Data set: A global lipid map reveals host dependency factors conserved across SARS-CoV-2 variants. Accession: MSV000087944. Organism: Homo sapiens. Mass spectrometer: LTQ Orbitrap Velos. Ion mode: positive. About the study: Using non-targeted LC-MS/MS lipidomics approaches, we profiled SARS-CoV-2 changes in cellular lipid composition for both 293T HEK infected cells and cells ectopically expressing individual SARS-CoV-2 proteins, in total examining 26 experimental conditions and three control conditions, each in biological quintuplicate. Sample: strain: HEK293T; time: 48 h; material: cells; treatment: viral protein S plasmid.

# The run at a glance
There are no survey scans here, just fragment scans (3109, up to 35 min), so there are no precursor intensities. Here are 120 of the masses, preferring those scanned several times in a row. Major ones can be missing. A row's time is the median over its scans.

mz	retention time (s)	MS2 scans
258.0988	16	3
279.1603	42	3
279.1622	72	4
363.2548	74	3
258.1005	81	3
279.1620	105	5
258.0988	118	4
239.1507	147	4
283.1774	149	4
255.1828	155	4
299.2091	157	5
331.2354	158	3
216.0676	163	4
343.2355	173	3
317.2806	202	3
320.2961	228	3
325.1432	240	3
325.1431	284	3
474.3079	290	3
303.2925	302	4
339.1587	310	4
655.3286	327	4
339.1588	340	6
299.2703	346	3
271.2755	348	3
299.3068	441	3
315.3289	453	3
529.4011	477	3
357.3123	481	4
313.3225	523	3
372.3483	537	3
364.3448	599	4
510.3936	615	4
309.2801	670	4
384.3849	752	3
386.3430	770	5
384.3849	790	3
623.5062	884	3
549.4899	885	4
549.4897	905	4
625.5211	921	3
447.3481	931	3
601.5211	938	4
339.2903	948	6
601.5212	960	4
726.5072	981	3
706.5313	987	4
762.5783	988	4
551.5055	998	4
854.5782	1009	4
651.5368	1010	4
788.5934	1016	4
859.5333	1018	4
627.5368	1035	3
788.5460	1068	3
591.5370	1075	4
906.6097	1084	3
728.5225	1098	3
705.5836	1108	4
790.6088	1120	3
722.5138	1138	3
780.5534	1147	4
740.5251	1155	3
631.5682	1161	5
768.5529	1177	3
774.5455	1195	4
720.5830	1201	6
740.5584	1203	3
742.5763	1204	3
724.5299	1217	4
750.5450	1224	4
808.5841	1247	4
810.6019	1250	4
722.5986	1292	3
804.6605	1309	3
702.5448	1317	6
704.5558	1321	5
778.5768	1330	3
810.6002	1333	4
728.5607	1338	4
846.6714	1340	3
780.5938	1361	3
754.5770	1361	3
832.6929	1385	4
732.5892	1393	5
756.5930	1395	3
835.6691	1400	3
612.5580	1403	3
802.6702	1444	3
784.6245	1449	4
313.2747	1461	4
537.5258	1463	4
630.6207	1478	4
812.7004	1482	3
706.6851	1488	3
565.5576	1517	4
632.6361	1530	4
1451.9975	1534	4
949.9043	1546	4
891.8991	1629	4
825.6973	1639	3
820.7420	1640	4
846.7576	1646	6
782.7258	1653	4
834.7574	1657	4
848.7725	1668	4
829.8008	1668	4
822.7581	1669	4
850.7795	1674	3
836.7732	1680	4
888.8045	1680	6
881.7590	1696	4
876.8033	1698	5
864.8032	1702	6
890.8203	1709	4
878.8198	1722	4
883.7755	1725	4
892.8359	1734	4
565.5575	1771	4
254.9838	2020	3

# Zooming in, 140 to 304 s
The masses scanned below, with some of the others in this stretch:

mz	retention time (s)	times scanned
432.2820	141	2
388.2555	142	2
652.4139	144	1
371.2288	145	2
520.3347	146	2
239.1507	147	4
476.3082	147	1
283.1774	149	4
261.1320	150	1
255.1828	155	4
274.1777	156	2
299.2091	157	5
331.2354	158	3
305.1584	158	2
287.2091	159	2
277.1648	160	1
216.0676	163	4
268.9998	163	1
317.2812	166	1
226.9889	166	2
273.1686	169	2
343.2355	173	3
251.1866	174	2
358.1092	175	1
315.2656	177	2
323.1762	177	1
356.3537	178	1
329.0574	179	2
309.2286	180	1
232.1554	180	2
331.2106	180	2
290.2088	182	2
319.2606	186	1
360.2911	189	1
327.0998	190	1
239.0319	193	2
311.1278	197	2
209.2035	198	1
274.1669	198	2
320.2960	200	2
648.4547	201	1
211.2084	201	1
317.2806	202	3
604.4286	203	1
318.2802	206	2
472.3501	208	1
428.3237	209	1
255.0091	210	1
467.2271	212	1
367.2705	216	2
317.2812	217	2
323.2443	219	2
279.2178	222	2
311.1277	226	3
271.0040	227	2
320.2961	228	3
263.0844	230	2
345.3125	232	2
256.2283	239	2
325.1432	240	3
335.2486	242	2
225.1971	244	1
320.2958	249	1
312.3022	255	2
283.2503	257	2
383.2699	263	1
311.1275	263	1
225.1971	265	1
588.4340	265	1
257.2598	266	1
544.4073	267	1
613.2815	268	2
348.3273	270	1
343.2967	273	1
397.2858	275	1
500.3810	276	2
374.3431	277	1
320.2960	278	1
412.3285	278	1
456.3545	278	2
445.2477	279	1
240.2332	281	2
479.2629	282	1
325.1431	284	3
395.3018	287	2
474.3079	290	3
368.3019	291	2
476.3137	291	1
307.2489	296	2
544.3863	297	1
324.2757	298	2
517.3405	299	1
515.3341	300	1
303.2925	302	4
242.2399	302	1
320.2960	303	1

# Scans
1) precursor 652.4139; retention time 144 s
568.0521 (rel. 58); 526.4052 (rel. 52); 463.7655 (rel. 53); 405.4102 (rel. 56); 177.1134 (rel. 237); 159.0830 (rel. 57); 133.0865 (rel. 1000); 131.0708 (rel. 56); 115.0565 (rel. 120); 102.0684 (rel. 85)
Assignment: Likely HO-PEG14-OH, OCCOCCOCCOCCOCCOCCOCCOCCOCCOCCOCCOCCOCCOCCO (C28H58O15, [M+NH4]+). This scan alone may not settle the call. Confidence 0.72.
Peak assignments:
  177.1134 C8H17O4+ from *CCOCCOCCOCCO
  133.0865 C6H13O3+ from *CCOCCOCCO
  131.0708 C6H11O3+
Ranked candidates for C28H58O15 [M+NH4]+:
  HO-PEG14-OH, OCCOCCOCCOCCOCCOCCOCCOCCOCCOCCOCCOCCOCCOCCO: 0.72
  none of these: 0.28

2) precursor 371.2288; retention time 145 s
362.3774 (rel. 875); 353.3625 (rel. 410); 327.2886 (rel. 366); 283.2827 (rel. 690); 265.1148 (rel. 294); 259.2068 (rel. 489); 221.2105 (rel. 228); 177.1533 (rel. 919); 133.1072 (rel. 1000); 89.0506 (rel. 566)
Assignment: The ion is C16H35O9+. This scan alone may not settle the call. Much of the strong signal is not assigned to this ion.

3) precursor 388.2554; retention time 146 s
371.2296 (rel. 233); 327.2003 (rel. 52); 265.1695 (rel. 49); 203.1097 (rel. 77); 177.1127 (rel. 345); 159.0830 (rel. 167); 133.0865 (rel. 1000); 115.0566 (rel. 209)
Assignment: Likely Octaethylene glycol, OCCOCCOCCOCCOCCOCCOCCOCCO (C16H34O9, [M+NH4]+). This scan alone may not settle the call. Confidence 0.72.
Peak assignments:
  371.2296 C16H35O9+ (NH3 lost)
  177.1127 C8H17O4+ from *CCOCCOCCOCCO
  133.0865 C6H13O3+ from *CCOCCOCCO
Ranked candidates for C16H34O9 [M+NH4]+:
  Octaethylene glycol, OCCOCCOCCOCCOCCOCCOCCOCCO: 0.72
  none of these: 0.28

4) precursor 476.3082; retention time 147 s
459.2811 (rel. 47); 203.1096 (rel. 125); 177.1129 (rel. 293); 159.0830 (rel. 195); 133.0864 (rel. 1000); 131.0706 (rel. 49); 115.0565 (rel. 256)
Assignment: Likely decaethylene glycol, OCCOCCOCCOCCOCCOCCOCCOCCOCCOCCO (C20H42O11, [M+NH4]+). This scan alone may not settle the call. Confidence 0.72.
Peak assignments:
  459.2811 C20H43O11+ (NH3 lost)
  177.1129 C8H17O4+ from *CCOCCOCCOCCO
  133.0864 C6H13O3+ from *CCOCCOCCO
  131.0706 C6H11O3+
Ranked candidates for C20H42O11 [M+NH4]+:
  decaethylene glycol, OCCOCCOCCOCCOCCOCCOCCOCCOCCOCCO: 0.72
  none of these: 0.28

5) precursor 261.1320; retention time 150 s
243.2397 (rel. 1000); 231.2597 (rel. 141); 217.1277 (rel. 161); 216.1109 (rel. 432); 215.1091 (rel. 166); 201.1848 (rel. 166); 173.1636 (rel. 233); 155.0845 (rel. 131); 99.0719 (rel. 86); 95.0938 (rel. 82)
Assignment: Best ion formula, uncertain: C10H22NaO6+. This scan alone may not settle the call. Much of the strong signal is not assigned to this ion.

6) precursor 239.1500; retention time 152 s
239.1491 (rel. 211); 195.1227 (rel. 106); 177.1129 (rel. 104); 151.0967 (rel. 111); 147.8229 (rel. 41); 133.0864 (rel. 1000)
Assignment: C10H22O6, seen as [M+H]+; assigned to pentaethylene glycol, OCCOCCOCCOCCOCCO. Confidence 0.93. Likely class: Organooxygen compounds.
Peak assignments:
  239.1491 precursor
  195.1227 C8H19O5+ (C2H4O lost)
  177.1129 C8H17O4+ from *CCOCCOCCOCCO
  151.0967 C6H15O4+ from *OCCOCCOCCO
  133.0864 C6H13O3+ from *CCOCCOCCO
Ranked candidates for C10H22O6 [M+H]+:
  pentaethylene glycol, OCCOCCOCCOCCOCCO: 0.93
  none of these: 0.07

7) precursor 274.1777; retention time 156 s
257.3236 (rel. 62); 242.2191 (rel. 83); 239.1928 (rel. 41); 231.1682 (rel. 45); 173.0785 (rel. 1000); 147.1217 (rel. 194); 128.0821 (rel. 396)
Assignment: Best ion formula, uncertain: C12H24N3O4+. This scan alone may not settle the call.

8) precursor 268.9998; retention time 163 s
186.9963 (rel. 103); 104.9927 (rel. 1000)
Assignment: Probably not a sample metabolite as such: salt cluster ion, C6H9O6Na4+. This scan alone may not settle the call. Confidence 0.95.

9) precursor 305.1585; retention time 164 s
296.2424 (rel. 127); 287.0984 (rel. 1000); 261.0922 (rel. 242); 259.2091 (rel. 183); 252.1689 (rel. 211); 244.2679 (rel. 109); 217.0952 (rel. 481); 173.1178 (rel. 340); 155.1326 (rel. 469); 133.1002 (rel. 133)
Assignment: Best ion formula, uncertain: C12H26NaO7+. Another ion of the same compound would help confirm this. Much of the strong signal is not assigned to this ion.

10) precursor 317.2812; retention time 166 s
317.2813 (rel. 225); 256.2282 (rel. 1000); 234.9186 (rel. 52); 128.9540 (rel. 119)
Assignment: Ion C17H37N2O3+, likely [M+H]+ of C17H36N2O3; structure open. This scan alone may not settle the call. Confidence 0.76.
Peak assignments:
  317.2813 precursor
  256.2282 C15H30NO2+ (C2H7NO lost)
Ranked candidates for C17H36N2O3 [M+H]+:
  O=C(CCCCCCCCCCCO)NCCCNCCO (in silico): 0.06
  CCCCCCCCCC(O)CC(=O)NCCCNCCO (in silico): 0.06
  none of these: 0.88

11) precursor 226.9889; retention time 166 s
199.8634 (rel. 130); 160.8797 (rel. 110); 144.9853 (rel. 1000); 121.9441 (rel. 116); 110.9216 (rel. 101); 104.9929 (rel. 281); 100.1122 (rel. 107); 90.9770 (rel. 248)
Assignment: Reads as inorganic or metal-containing ion. Confidence 0.80.

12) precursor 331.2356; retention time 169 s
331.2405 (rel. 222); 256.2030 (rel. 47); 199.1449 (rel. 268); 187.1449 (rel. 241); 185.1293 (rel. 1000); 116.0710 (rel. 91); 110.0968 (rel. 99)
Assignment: Low-mass fragments fit 116.0710 C5H10NO2+, 110.0968 C7H12N+. Formula candidates: C15H31N4O4+ 0.18.

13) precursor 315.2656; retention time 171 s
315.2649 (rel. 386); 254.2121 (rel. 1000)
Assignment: Formula candidates: C17H35N2O3+ 0.53. If right, neutral C17H34N2O3, [M+H]+.

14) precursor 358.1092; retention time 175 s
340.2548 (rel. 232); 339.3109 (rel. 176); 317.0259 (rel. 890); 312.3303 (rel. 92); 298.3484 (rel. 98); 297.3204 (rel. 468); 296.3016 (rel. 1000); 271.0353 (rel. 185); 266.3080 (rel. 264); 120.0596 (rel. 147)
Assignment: Best ion formula, uncertain: C16H22Cl2N3O2+. This scan alone may not settle the call. Much of the strong signal is not assigned to this ion.

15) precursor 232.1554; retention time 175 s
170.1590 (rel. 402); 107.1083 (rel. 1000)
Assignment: Best ion formula, uncertain: C11H22NO4+. This scan alone may not settle the call. Much of the strong signal is not assigned to this ion.

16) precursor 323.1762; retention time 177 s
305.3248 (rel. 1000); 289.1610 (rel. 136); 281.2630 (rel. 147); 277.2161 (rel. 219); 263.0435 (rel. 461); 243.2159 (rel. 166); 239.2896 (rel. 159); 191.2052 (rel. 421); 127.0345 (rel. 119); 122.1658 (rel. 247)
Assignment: Best ion formula, uncertain: C20H23N2O2+. This scan alone may not settle the call. Much of the strong signal is not assigned to this ion.

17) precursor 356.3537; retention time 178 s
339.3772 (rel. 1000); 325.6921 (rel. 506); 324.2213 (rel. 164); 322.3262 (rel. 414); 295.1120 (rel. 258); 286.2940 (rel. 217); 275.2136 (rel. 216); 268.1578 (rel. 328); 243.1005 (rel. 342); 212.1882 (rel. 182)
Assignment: Best ion formula, uncertain: C22H46NO2+. Much of the strong signal is not assigned to this ion.

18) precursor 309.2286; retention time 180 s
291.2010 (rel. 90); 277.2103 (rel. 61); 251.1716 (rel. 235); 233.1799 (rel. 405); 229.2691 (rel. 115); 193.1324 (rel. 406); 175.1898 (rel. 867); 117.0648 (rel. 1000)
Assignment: Best ion formula, uncertain: C15H33O6+. This scan alone may not settle the call. Much of the strong signal is not assigned to this ion.

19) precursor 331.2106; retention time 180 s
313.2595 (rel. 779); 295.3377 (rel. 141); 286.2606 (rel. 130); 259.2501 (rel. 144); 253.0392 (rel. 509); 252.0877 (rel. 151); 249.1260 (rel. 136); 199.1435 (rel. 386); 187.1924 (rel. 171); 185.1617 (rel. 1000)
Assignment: Best ion formula, uncertain: C15H32NaO6+. Another ion of the same compound would help confirm this. Much of the strong signal is not assigned to this ion.

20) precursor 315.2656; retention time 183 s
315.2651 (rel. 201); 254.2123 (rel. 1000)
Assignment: Formula candidates: C17H35N2O3+ 0.36.

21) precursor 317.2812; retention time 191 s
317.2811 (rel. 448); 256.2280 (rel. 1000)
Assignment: Best ion formula, uncertain: C17H37N2O3+. Another ion of the same compound would help confirm this. Confidence 0.63.
Peak assignments:
  317.2811 precursor
  256.2280 C15H30NO2+ (C2H7NO lost)

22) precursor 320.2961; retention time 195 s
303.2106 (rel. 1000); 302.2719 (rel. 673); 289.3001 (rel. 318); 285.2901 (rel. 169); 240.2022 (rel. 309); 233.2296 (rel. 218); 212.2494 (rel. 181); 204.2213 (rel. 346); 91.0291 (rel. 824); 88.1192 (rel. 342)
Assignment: Best ion formula, uncertain: C21H38NO+. This scan alone may not settle the call. Much of the strong signal is not assigned to this ion.

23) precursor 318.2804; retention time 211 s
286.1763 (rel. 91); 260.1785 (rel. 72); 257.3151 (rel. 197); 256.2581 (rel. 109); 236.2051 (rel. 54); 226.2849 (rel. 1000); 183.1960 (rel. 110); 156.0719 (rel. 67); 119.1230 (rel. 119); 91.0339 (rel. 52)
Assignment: Best ion formula, uncertain: C21H36NO+. This scan alone may not settle the call. Much of the strong signal is not assigned to this ion.

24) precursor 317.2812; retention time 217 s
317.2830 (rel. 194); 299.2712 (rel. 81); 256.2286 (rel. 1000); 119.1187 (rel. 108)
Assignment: Ion C17H37N2O3+, likely [M+H]+ of C17H36N2O3; structure open. Confidence 0.85.
Peak assignments:
  317.2830 precursor
  299.2712 C17H35N2O2+ (H2O lost)
  256.2286 C15H30NO2+ (C2H7NO lost)
  119.1187 C5H15N2O+
Ranked candidates for C17H36N2O3 [M+H]+:
  O=C(CCCCCCCCCCCO)NCCCNCCO (in silico): 0.08
  CCCCCCCCCC(O)CC(=O)NCCCNCCO (in silico): 0.07
  none of these: 0.85

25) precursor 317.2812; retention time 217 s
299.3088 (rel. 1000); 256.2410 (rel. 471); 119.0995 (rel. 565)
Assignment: The ion is C17H37N2O3+. This scan alone may not settle the call. Much of the strong signal is not assigned to this ion.

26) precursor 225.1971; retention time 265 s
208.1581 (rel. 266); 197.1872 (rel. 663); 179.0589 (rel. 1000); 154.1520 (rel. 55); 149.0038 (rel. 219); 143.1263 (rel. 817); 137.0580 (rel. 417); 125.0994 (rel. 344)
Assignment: Best ion formula, uncertain: C13H25N2O+. This scan alone may not settle the call. Much of the strong signal is not assigned to this ion.

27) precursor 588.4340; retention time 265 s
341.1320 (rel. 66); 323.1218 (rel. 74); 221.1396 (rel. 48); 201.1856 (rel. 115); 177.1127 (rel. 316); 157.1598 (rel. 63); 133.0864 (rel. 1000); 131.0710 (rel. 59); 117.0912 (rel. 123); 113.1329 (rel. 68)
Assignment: [M+NH4]+ of C28H58O11; best candidate, uncertain: CCCCCCCCOCCOCCOCCOCCOCCOCCOCCOCCOCCOCCO. Confidence 0.59. Likely class: Organooxygen compounds.
Peak assignments:
  221.1396 C10H21O5+
  201.1856 C12H25O2+
  177.1127 C8H17O4+
  157.1598 C10H21O+
  133.0864 C6H13O3+
  131.0710 C6H11O3+
  117.0912 C6H13O2+
  113.1329 C8H17+
Ranked candidates for C28H58O11 [M+NH4]+:
  CCCCCCCCOCCOCCOCCOCCOCCOCCOCCOCCOCCOCCO: 0.59
  CCCCC(CC)COCCOCCOCCOCCOCCOCCOCCOCCOCCOCCO: 0.05
  none of these: 0.36

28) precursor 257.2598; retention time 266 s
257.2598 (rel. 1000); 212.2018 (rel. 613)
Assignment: Best ion formula, uncertain: C15H33N2O+. Confidence 0.81.
Peak assignments:
  257.2598 precursor
  212.2018 C13H26NO+ (C2H7N lost)

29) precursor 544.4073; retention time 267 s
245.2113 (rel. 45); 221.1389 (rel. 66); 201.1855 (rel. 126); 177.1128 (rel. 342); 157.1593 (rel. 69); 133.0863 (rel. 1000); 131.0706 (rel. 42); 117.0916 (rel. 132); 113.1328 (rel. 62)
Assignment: [M+NH4]+ of C26H54O10; best candidate, uncertain: CCCCCCCCOCCOCCOCCOCCOCCOCCOCCOCCOCCO. Confidence 0.54. Likely class: Organooxygen compounds.
Peak assignments:
  245.2113 C14H29O3+
  221.1389 C10H21O5+
  201.1855 C12H25O2+
  177.1128 C8H17O4+
  157.1593 C10H21O+
  133.0863 C6H13O3+
  131.0706 C6H11O3+
  117.0916 C6H13O2+
  113.1328 C8H17+
Ranked candidates for C26H54O10 [M+NH4]+:
  CCCCCCCCOCCOCCOCCOCCOCCOCCOCCOCCOCCO: 0.54
  CCCCC(CC)COCCOCCOCCOCCOCCOCCOCCOCCOCCO: 0.06
  none of these: 0.40

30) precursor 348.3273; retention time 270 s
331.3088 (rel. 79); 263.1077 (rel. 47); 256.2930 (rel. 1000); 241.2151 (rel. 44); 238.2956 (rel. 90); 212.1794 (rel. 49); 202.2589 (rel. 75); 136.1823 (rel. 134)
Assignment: The ion is C23H42NO+. This scan alone may not settle the call. Much of the strong signal is not assigned to this ion.

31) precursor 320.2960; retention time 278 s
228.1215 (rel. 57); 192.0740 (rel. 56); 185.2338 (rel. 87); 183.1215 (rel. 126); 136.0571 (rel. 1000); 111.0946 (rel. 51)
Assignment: Best ion formula, uncertain: C21H38NO+. This scan alone may not settle the call. Much of the strong signal is not assigned to this ion.

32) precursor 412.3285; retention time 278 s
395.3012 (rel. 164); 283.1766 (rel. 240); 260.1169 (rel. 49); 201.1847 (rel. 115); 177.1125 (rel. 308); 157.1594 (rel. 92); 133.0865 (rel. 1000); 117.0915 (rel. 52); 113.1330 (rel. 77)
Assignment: [M+NH4]+ of C20H42O7; best candidate, uncertain: CCCCCCCCOCCOCCOCCOCCOCCOCCO. Confidence 0.54. Likely class: Organooxygen compounds.
Peak assignments:
  395.3012 C20H43O7+ (NH3 lost)
  283.1766 C12H27O7+
  201.1847 C12H25O2+
  177.1125 C8H17O4+
  157.1594 C10H21O+
  133.0865 C6H13O3+
  117.0915 C6H13O2+
  113.1330 C8H17+
Ranked candidates for C20H42O7 [M+NH4]+:
  CCCCCCCCOCCOCCOCCOCCOCCOCCO: 0.54
  none of these: 0.46

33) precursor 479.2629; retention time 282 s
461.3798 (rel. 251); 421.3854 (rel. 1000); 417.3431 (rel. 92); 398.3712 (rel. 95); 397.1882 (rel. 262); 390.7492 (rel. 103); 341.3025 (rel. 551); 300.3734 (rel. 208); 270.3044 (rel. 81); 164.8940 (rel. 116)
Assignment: The ion is C24H40NaO8+. Another ion of the same compound would help confirm this. Much of the strong signal is not assigned to this ion.

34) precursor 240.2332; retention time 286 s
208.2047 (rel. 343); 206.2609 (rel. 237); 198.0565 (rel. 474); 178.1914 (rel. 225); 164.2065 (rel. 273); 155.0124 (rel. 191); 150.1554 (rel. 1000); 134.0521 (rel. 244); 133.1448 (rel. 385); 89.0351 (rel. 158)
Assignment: Best ion formula, uncertain: C15H30NO+. This scan alone may not settle the call. Much of the strong signal is not assigned to this ion.

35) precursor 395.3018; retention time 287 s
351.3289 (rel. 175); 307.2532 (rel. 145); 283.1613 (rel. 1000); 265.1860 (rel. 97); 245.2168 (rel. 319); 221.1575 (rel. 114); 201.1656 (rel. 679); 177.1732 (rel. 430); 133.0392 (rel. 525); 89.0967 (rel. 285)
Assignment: Best ion formula, uncertain: C20H43O7+. This scan alone may not settle the call. Much of the strong signal is not assigned to this ion.

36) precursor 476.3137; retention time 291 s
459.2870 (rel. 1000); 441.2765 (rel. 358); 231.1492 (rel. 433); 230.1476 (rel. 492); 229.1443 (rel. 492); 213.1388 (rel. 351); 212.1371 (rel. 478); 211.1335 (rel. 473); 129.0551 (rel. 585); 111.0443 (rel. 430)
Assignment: Best ion formula, uncertain: C24H44NO8+. What was isolated is the M+2 isotope of that ion.

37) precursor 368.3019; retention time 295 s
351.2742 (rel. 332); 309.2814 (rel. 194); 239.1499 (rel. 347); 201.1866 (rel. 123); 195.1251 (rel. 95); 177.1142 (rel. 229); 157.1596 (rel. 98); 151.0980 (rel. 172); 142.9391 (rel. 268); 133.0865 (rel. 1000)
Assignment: Best ion formula, uncertain: C18H42NO6+. Another ion of the same compound would help confirm this. Confidence 0.62.
Peak assignments:
  239.1499 C10H23O6+
  201.1866 C12H25O2+
  157.1596 C10H21O+
  151.0980 C6H15O4+
  133.0865 C6H13O3+

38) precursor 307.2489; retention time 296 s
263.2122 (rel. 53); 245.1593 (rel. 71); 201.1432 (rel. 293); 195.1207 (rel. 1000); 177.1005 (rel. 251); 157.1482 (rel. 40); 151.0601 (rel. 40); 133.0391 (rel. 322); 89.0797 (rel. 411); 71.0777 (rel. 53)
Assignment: Best ion formula, uncertain: C16H35O5+. This scan alone may not settle the call. Much of the strong signal is not assigned to this ion.

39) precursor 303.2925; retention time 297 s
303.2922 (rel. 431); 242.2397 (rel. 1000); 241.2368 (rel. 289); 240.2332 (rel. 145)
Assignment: Best ion formula, uncertain: C17H37N2O2+. What was isolated is the M+2 isotope of that ion.

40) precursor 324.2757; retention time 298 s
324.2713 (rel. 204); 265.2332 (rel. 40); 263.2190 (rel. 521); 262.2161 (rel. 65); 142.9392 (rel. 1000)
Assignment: Best ion formula, uncertain: C16H38NO5+. Another ion of the same compound would help confirm this. Much of the strong signal is not assigned to this ion.

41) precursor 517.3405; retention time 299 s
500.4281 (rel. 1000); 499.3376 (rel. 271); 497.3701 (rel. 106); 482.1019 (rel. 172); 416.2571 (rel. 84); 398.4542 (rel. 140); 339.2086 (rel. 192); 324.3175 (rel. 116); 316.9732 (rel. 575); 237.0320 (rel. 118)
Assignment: Best ion formula, uncertain: C28H45N4O5+. This scan alone may not settle the call. Much of the strong signal is not assigned to this ion.

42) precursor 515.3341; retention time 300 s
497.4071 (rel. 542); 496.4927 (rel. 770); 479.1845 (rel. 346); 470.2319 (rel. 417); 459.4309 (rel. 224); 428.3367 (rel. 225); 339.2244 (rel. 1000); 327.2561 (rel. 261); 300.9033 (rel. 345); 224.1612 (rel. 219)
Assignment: The ion is C26H47N2O8+. Another ion of the same compound would help confirm this. Much of the strong signal is not assigned to this ion.

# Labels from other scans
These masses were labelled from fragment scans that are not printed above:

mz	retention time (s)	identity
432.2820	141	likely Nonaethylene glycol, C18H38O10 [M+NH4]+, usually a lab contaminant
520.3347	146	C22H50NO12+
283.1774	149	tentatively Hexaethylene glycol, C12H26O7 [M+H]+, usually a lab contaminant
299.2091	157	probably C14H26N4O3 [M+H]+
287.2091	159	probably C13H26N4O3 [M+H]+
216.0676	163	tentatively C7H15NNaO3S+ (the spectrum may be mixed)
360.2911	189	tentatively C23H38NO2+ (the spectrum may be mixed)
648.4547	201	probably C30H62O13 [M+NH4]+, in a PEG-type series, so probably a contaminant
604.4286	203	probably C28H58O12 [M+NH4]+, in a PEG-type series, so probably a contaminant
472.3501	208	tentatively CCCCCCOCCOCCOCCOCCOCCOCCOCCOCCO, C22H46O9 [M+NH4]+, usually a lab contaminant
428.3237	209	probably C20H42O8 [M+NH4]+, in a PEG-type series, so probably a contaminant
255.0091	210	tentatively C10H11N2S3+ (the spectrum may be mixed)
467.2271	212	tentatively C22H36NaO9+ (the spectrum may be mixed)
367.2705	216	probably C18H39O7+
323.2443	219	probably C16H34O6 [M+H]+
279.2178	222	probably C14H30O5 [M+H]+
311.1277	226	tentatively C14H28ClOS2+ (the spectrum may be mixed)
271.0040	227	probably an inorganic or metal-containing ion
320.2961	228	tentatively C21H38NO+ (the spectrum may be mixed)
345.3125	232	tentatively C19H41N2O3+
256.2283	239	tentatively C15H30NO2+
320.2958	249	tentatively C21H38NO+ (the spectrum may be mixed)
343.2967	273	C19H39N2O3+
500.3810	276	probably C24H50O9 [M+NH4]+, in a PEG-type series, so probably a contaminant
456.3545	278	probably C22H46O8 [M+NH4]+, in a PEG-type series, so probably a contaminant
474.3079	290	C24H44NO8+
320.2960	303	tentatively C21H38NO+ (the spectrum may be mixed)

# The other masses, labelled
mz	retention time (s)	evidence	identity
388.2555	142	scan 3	likely Octaethylene glycol, C16H34O9 [M+NH4]+, usually a lab contaminant
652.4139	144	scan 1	likely HO-PEG14-OH, C28H58O15 [M+NH4]+, usually a lab contaminant
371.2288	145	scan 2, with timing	probably [M+H]+ of the molecule that gives 388.2555 (likely Octaethylene glycol), usually a lab contaminant
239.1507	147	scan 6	pentaethylene glycol, C10H22O6 [M+H]+, usually a lab contaminant
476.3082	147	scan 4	likely decaethylene glycol, C20H42O11 [M+NH4]+, usually a lab contaminant
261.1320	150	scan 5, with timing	probably [M+Na]+ of the molecule that gives 239.1507 (pentaethylene glycol), usually a lab contaminant
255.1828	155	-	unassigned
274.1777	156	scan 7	tentatively C12H24N3O4+
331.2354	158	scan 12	unassigned
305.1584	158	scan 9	tentatively C12H26NaO7+ (the spectrum may be mixed)
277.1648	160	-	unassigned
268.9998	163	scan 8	probably a salt cluster ion
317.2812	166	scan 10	probably C17H36N2O3 [M+H]+
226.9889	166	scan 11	probably an inorganic or metal-containing ion
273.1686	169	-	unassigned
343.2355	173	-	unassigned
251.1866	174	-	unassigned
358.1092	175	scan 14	tentatively C16H22Cl2N3O2+ (the spectrum may be mixed)
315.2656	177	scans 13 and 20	unassigned
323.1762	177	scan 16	tentatively C20H23N2O2+ (the spectrum may be mixed)
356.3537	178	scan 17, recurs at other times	tentatively C22H46NO2+ (the spectrum may be mixed) (perhaps background, or a peak's tail)
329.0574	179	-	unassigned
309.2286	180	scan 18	tentatively C15H33O6+ (the spectrum may be mixed)
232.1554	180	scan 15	tentatively C11H22NO4+ (the spectrum may be mixed)
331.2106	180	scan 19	tentatively C15H32NaO6+ (the spectrum may be mixed)
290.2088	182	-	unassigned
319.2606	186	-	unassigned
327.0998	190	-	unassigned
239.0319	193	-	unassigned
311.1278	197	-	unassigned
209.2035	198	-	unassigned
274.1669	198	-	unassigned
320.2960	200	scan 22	tentatively C21H38NO+ (the spectrum may be mixed)
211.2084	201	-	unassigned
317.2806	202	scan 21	tentatively C17H37N2O3+
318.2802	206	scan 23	tentatively C21H36NO+ (the spectrum may be mixed)
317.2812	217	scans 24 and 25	probably C17H36N2O3 [M+H]+
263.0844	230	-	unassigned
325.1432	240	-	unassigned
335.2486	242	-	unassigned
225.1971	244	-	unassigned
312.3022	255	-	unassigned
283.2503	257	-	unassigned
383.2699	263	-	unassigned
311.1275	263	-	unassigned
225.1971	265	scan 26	tentatively C13H25N2O+ (the spectrum may be mixed)
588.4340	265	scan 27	tentatively CCCCCCCCOCCOCCOCCOCCOCCOCCOCCOCCOCCOCCO, C28H58O11 [M+NH4]+, usually a lab contaminant
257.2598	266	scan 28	tentatively C15H33N2O+
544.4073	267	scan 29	tentatively CCCCCCCCOCCOCCOCCOCCOCCOCCOCCOCCOCCO, C26H54O10 [M+NH4]+, usually a lab contaminant
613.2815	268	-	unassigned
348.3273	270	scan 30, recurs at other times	probably C23H42NO+ (the spectrum may be mixed) (perhaps background, or a peak's tail)
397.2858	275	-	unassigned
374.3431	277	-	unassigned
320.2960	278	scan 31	tentatively C21H38NO+ (the spectrum may be mixed)
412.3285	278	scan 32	tentatively CCCCCCCCOCCOCCOCCOCCOCCOCCO, C20H42O7 [M+NH4]+, usually a lab contaminant
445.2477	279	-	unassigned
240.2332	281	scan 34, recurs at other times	tentatively C15H30NO+ (the spectrum may be mixed) (perhaps background, or a peak's tail)
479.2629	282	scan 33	probably C24H40NaO8+ (the spectrum may be mixed)
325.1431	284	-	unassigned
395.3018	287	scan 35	tentatively C20H43O7+ (the spectrum may be mixed)
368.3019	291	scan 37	tentatively C18H42NO6+, in a PEG-type series, so probably a contaminant
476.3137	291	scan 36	perhaps an isotope peak of C24H44NO8+
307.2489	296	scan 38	tentatively C16H35O5+ (the spectrum may be mixed)
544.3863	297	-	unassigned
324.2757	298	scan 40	tentatively C16H38NO5+ (the spectrum may be mixed), in a PEG-type series, so probably a contaminant
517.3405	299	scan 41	tentatively C28H45N4O5+ (the spectrum may be mixed)
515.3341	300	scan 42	probably C26H47N2O8+ (the spectrum may be mixed)
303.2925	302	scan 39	perhaps an isotope peak of C17H37N2O2+
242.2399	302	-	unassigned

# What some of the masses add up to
- At 142 s, 2 masses probably come from one molecule, likely Octaethylene glycol (C16H34O9), usually a lab contaminant: 388.2555 [M+NH4]+ and 371.2288 [M+H]+.
- At 147 s, 2 masses probably come from one molecule, pentaethylene glycol (C10H22O6), usually a lab contaminant: 239.1507 [M+H]+ and 261.1320 [M+Na]+.